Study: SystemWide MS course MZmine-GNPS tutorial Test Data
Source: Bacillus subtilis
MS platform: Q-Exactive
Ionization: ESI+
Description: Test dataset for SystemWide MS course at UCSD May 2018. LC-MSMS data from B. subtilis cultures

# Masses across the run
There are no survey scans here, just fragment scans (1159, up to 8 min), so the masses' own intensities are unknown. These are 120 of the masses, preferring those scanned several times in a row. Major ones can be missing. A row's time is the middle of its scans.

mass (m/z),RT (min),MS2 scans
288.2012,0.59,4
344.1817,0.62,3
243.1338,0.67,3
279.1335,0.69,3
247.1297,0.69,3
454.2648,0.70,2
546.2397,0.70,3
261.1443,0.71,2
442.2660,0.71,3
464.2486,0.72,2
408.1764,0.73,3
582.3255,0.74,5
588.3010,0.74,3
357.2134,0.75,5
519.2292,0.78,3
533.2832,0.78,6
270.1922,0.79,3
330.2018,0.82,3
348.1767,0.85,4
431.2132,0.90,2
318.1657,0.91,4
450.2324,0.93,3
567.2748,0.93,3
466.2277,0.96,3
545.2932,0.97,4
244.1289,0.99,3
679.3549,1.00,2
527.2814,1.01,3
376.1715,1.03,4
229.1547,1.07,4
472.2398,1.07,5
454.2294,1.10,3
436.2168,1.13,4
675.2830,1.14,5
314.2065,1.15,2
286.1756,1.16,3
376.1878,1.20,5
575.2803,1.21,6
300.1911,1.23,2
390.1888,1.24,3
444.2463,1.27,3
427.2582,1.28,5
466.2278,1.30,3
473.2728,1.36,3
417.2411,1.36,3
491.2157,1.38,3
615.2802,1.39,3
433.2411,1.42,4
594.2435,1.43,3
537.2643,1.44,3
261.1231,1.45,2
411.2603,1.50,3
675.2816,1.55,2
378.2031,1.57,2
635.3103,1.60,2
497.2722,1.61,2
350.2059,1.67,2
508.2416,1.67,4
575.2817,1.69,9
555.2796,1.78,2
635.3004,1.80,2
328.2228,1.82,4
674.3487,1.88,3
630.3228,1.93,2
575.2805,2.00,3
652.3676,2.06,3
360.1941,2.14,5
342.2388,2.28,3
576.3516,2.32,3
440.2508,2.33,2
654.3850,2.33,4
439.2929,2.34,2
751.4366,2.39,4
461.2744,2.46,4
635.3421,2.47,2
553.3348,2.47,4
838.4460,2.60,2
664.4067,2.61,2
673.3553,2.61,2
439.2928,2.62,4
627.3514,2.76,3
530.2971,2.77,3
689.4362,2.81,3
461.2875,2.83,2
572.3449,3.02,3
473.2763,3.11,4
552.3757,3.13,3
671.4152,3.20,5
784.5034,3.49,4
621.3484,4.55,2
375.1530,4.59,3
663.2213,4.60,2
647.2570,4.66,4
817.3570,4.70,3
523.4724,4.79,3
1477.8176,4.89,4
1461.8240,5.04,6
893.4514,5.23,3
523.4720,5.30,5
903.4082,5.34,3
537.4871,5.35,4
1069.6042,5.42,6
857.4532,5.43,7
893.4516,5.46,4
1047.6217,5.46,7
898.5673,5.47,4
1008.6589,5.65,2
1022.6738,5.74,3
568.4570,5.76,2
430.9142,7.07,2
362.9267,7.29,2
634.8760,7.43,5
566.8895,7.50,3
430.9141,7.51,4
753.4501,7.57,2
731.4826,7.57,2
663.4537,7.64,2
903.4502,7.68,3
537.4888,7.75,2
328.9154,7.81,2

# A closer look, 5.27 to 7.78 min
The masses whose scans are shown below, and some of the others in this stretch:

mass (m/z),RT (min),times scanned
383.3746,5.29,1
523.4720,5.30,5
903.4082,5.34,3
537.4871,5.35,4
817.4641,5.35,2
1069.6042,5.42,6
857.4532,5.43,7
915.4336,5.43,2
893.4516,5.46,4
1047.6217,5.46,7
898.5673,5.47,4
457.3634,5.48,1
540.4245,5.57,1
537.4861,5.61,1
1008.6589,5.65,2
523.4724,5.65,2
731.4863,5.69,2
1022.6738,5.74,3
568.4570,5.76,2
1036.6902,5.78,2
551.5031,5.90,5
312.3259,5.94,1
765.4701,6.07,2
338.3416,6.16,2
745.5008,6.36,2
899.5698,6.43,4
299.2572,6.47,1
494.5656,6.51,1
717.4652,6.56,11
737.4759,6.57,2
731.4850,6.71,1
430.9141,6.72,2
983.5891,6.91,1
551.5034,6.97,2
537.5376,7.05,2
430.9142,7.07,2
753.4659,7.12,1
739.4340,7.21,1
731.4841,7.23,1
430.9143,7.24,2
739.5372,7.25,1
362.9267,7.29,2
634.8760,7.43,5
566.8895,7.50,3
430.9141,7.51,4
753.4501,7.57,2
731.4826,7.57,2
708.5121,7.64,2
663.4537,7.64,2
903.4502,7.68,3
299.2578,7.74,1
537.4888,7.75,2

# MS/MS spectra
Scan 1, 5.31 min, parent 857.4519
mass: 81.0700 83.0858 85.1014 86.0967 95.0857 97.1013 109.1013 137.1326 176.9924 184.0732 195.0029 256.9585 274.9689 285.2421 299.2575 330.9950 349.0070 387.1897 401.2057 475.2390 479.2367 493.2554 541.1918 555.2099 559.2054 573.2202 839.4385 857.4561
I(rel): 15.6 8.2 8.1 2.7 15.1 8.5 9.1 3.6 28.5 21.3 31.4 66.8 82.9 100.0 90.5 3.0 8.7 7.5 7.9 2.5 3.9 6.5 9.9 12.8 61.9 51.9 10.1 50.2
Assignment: Small ions: 109.1013 C8H13+, 97.1013 C7H13+, 95.0857 C7H11+, 85.1014 C6H13+, 83.0858 C6H11+, 81.0700 C6H9+. No formula scored well. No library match.

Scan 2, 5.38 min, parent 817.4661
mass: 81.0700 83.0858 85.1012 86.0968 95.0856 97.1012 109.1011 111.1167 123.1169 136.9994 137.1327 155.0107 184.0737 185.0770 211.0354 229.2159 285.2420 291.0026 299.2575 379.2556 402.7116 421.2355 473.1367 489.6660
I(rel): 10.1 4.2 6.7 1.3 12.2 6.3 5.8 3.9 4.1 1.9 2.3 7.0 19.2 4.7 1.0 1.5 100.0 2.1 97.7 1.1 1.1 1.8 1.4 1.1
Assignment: Small ions: 109.1011 C8H13+, 97.1012 C7H13+, 95.0856 C7H11+, 85.1012 C6H13+, 81.0700 C6H9+. No formula scored well. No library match.

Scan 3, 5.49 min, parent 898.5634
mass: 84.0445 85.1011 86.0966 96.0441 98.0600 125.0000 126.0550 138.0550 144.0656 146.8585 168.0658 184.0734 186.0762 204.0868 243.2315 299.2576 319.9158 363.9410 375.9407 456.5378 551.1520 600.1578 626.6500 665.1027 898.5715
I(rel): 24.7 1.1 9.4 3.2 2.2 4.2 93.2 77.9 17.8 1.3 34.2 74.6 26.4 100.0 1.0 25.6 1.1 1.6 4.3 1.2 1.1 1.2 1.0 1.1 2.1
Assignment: Small ions: 168.0658 C8H10NO3+, 144.0656 C6H10NO3+, 138.0550 C7H8NO2+, 126.0550 C6H8NO2+, 86.0966 C5H12N+, 84.0445 C4H6NO+. No formula scored well. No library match.

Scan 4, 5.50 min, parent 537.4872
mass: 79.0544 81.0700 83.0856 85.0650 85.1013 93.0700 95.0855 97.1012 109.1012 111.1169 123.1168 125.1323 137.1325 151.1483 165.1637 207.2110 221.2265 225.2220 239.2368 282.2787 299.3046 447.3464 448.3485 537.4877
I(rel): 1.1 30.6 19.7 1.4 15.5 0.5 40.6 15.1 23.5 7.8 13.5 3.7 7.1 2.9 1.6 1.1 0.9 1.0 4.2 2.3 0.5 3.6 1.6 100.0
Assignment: Ranked ion formulas (unconfirmed): C34H65O4+, score 0.88. Under C34H65O4+: fragment formulas: 239.2368 C16H31O+, 151.1483 C11H19+, 137.1325 C10H17+, 125.1323 C9H17+, 123.1168 C9H15+, 111.1169 C8H15+, 109.1012 C8H13+, 97.1012 C7H13+, 95.0855 C7H11+, 85.1013 C6H13+, 83.0856 C6H11+, 81.0700 C6H9+. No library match.

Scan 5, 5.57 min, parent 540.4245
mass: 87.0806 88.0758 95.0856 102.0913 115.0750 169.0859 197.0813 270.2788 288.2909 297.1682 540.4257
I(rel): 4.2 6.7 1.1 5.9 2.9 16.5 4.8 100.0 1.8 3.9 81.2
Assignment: Ranked ion formulas (unconfirmed): C31H58NO6+, score 0.67. Under C31H58NO6+: peaks explained: 270.2788 C17H36NO+, 197.0813 C10H13O4+, 169.0859 C9H13O3+, 87.0806 C5H11O+. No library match.

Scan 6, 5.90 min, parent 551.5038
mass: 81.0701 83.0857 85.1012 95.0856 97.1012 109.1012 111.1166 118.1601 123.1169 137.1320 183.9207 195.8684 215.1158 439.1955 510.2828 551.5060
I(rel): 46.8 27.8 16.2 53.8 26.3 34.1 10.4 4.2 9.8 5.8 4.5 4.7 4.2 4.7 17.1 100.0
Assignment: Ion formula probably C35H67O4+.
Peak formulas, by exact mass:
- 81.0701 C6H9+
- 83.0857 C6H11+
- 85.1012 C6H13+
- 95.0856 C7H11+
- 97.1012 C7H13+
- 109.1012 C8H13+
- 111.1166 C8H15+
- 123.1169 C9H15+
- 137.1320 C10H17+
- 551.5060 C35H67O4+ (precursor)

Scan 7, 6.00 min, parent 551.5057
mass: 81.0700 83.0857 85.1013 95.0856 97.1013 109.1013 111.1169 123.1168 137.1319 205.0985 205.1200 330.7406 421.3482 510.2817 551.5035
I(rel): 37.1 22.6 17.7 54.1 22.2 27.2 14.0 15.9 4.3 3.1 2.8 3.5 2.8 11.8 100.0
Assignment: Ion formula probably C35H67O4+.
Peak formulas, by exact mass:
- 81.0700 C6H9+
- 83.0857 C6H11+
- 85.1013 C6H13+
- 95.0856 C7H11+
- 97.1013 C7H13+
- 109.1013 C8H13+
- 111.1169 C8H15+
- 123.1168 C9H15+
- 137.1319 C10H17+
- 551.5035 C35H67O4+ (precursor)

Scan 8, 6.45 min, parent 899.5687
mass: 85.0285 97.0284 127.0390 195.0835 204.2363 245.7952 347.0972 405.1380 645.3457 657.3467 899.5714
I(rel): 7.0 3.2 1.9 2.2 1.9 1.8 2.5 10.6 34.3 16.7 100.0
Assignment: Small ions: 127.0390 C6H7O3+, 97.0284 C5H5O2+, 85.0285 C4H5O2+. No formula scored well. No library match.

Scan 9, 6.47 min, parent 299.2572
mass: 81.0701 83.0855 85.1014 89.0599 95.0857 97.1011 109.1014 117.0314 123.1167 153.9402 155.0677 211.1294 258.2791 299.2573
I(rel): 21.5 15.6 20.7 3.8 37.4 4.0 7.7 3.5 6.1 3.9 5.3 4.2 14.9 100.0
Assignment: Tentatively the lipid MG 15:0 (C18H36O4, [M+H-H2O]+). (p = 0.60).
Peak formulas, by exact mass:
- 81.0701 C6H9+
- 83.0855 C6H11+
- 85.1014 C6H13+
- 95.0857 C7H11+
- 97.1011 C7H13+
- 109.1014 C8H13+
- 123.1167 C9H15+
- 299.2573 C18H35O3+ (precursor)

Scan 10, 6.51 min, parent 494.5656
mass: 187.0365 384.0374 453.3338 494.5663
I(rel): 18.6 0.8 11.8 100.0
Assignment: Ion formula probably C34H72N+.

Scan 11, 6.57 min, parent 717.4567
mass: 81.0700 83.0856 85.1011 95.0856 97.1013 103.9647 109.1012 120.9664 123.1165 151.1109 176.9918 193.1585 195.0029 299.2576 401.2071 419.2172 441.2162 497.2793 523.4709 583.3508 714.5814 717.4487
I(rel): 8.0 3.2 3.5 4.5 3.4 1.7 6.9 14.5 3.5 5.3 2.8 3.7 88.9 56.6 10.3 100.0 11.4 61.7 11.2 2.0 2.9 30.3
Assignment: Small ions: 109.1012 C8H13+, 81.0700 C6H9+. No formula scored well. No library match.

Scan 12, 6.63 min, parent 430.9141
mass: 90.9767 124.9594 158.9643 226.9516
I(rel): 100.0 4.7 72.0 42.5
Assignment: Likely salt cluster ion. (p = 0.84)

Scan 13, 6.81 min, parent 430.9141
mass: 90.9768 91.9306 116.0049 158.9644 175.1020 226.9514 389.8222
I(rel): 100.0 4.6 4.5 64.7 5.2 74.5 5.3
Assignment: Likely salt cluster ion. (p = 0.84)

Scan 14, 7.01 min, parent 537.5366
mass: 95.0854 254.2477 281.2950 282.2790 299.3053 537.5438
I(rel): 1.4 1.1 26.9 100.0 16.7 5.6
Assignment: Likely N-[2-(hexadecanoylamino)ethyl]hexadecanamide, CCCCCCCCCCCCCCCC(=O)NCCNC(=O)CCCCCCCCCCCCCCC or a close isomer (C34H68N2O2, [M+H]+). (p = 0.73). Likely class: Fatty Acyls.
Peak formulas, by exact mass:
- 281.2950 C18H37N2+
- 282.2790 C18H36NO+
- 299.3053 C18H39N2O+

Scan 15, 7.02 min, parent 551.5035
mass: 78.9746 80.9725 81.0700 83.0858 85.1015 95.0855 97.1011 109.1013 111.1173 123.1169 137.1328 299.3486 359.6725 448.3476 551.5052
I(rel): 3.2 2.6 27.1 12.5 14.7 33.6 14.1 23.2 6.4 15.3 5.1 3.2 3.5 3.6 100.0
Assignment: Ion formula probably C35H67O4+. (p = 0.70). Likely class: Glycerolipids.
Peak formulas, by exact mass:
- 81.0700 C6H9+
- 83.0858 C6H11+
- 85.1015 C6H13+
- 95.0855 C7H11+
- 97.1011 C7H13+
- 109.1013 C8H13+
- 111.1173 C8H15+
- 123.1169 C9H15+
- 137.1328 C10H17+
- 551.5052 C35H67O4+ (precursor)

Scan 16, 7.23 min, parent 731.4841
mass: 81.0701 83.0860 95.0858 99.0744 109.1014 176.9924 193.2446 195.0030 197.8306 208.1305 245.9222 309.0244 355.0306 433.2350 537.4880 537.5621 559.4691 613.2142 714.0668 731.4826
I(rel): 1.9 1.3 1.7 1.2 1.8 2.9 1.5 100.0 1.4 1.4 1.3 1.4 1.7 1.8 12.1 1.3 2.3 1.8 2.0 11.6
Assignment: C37H73NaO10P+; most likely C37H73O10P as [M+Na]+. No structure assigned. (p = 0.97).
Peak formulas, by exact mass:
- 195.0030 C3H9NaO6P+
- 731.4826 C37H73NaO10P+ (precursor)

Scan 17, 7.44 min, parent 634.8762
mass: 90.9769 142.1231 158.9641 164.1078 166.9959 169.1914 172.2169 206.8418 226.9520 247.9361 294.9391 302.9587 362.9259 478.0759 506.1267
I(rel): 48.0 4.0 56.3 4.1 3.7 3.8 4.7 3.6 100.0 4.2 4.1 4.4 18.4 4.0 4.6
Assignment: Likely salt cluster ion. (p = 0.80)

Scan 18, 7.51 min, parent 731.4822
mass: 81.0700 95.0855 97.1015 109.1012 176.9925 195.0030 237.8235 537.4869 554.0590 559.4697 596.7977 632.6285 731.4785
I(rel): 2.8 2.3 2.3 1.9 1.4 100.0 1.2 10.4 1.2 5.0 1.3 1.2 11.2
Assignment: C37H73NaO10P+; most likely C37H73O10P as [M+Na]+. No structure assigned. (p = 0.98).
Peak formulas, by exact mass:
- 195.0030 C3H9NaO6P+
- 559.4697 C34H64NaO4+
- 731.4785 C37H73NaO10P+ (precursor)

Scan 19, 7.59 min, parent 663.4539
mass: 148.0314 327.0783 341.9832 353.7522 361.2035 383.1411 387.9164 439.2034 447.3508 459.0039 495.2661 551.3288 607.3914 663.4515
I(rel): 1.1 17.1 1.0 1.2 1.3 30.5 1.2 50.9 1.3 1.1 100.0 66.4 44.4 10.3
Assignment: Level 2: Tris(2,4-di-tert-butylphenyl)phosphate | C42H63O4P | [M+H]+ | CC(C)(C)c1ccc(OP(=O)(Oc2ccc(C(C)(C)C)cc2C(C)(C)C)Oc2ccc(C(C)(C)C)cc2C(C)(C)C)c(C(C)(C)C)c1.
Peak formulas, by exact mass:
- 383.1411 C22H24O4P+
- 439.2034 C26H32O4P+
- 495.2661 C30H40O4P+
- 551.3288 C34H48O4P+
- 607.3914 C38H56O4P+ (C4H8 lost)
- 663.4515 C42H64O4P+ (precursor)

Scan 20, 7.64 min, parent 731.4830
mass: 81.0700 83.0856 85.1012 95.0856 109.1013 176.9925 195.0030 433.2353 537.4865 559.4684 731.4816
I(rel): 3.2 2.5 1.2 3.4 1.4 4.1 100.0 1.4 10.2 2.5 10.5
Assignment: C37H73NaO10P+; most likely C37H73O10P as [M+Na]+. No structure assigned. (p = 0.98).
Peak formulas, by exact mass:
- 176.9925 C3H7NaO5P+
- 195.0030 C3H9NaO6P+
- 731.4816 C37H73NaO10P+ (precursor)

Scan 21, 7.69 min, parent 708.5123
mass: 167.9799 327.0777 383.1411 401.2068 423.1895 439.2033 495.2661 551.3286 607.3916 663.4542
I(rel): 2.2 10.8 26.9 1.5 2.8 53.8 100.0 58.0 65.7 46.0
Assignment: Losses from the precursor: C2H7N to 663.4542. Ranked ion formulas (unconfirmed): C44H71NO4P+, score 0.10. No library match.

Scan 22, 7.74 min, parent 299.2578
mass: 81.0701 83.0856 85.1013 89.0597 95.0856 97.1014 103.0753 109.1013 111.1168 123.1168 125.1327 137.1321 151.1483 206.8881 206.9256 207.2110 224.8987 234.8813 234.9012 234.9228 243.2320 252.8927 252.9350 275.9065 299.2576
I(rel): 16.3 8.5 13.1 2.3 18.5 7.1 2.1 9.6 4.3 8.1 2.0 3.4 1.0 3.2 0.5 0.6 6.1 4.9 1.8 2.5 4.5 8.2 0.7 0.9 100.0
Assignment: Tentatively the lipid MG 15:0 (C18H36O4, [M+H-H2O]+). (p = 0.61).
Peak formulas, by exact mass:
- 81.0701 C6H9+
- 83.0856 C6H11+
- 85.1013 C6H13+
- 95.0856 C7H11+
- 97.1014 C7H13+
- 103.0753 C5H11O2+
- 109.1013 C8H13+
- 111.1168 C8H15+
- 123.1168 C9H15+
- 125.1327 C9H17+
- 137.1321 C10H17+
- 151.1483 C11H19+
- 243.2320 C15H31O2+ (C3H4O lost)
- 299.2576 C18H35O3+ (precursor)

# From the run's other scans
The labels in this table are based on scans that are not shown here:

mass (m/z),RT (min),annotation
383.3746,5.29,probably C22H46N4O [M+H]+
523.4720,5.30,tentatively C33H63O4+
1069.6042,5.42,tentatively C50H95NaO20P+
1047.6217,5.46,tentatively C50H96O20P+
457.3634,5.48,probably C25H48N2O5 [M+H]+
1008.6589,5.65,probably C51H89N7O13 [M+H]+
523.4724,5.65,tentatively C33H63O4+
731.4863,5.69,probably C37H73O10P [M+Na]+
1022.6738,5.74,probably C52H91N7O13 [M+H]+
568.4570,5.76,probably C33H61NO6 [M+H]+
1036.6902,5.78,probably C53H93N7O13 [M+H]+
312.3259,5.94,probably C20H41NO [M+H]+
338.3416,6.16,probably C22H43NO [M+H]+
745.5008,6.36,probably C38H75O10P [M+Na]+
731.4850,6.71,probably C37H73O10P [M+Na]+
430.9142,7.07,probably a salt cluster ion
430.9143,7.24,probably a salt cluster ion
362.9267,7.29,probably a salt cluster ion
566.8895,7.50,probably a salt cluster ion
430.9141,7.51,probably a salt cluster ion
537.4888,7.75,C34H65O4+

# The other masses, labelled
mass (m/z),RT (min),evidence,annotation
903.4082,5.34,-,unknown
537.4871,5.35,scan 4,unknown
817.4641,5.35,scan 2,unknown
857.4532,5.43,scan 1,unknown
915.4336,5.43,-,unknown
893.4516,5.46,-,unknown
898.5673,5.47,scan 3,unknown
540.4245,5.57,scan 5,unknown
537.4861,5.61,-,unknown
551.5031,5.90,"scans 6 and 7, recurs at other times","tentatively C35H67O4+ (perhaps background, or a peak's tail)"
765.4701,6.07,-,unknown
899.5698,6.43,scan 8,unknown
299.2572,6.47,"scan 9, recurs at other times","tentatively MG 15:0, C18H36O4 [M+H-H2O]+ (perhaps background, or a peak's tail)"
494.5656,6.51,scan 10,tentatively C34H72N+
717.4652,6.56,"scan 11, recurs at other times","unknown (perhaps background, or a peak's tail)"
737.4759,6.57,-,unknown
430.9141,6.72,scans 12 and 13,probably a salt cluster ion
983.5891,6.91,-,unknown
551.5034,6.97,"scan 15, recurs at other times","tentatively C35H67O4+ (perhaps background, or a peak's tail)"
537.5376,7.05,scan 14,"likely N-[2-(hexadecanoylamino)ethyl]hexadecanamide or an isomer, C34H68N2O2 [M+H]+, usually a lab contaminant"
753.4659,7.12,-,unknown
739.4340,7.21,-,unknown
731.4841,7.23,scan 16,probably C37H73O10P [M+Na]+
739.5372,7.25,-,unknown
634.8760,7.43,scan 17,probably a salt cluster ion
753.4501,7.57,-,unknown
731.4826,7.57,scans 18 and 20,probably C37H73O10P [M+Na]+
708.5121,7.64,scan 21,unknown
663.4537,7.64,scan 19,"putatively Tris(2,4-di-tert-butylphenyl)phosphate, C42H63O4P [M+H]+, usually a lab contaminant"
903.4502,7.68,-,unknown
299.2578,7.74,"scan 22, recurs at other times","tentatively MG 15:0, C18H36O4 [M+H-H2O]+ (perhaps background, or a peak's tail)"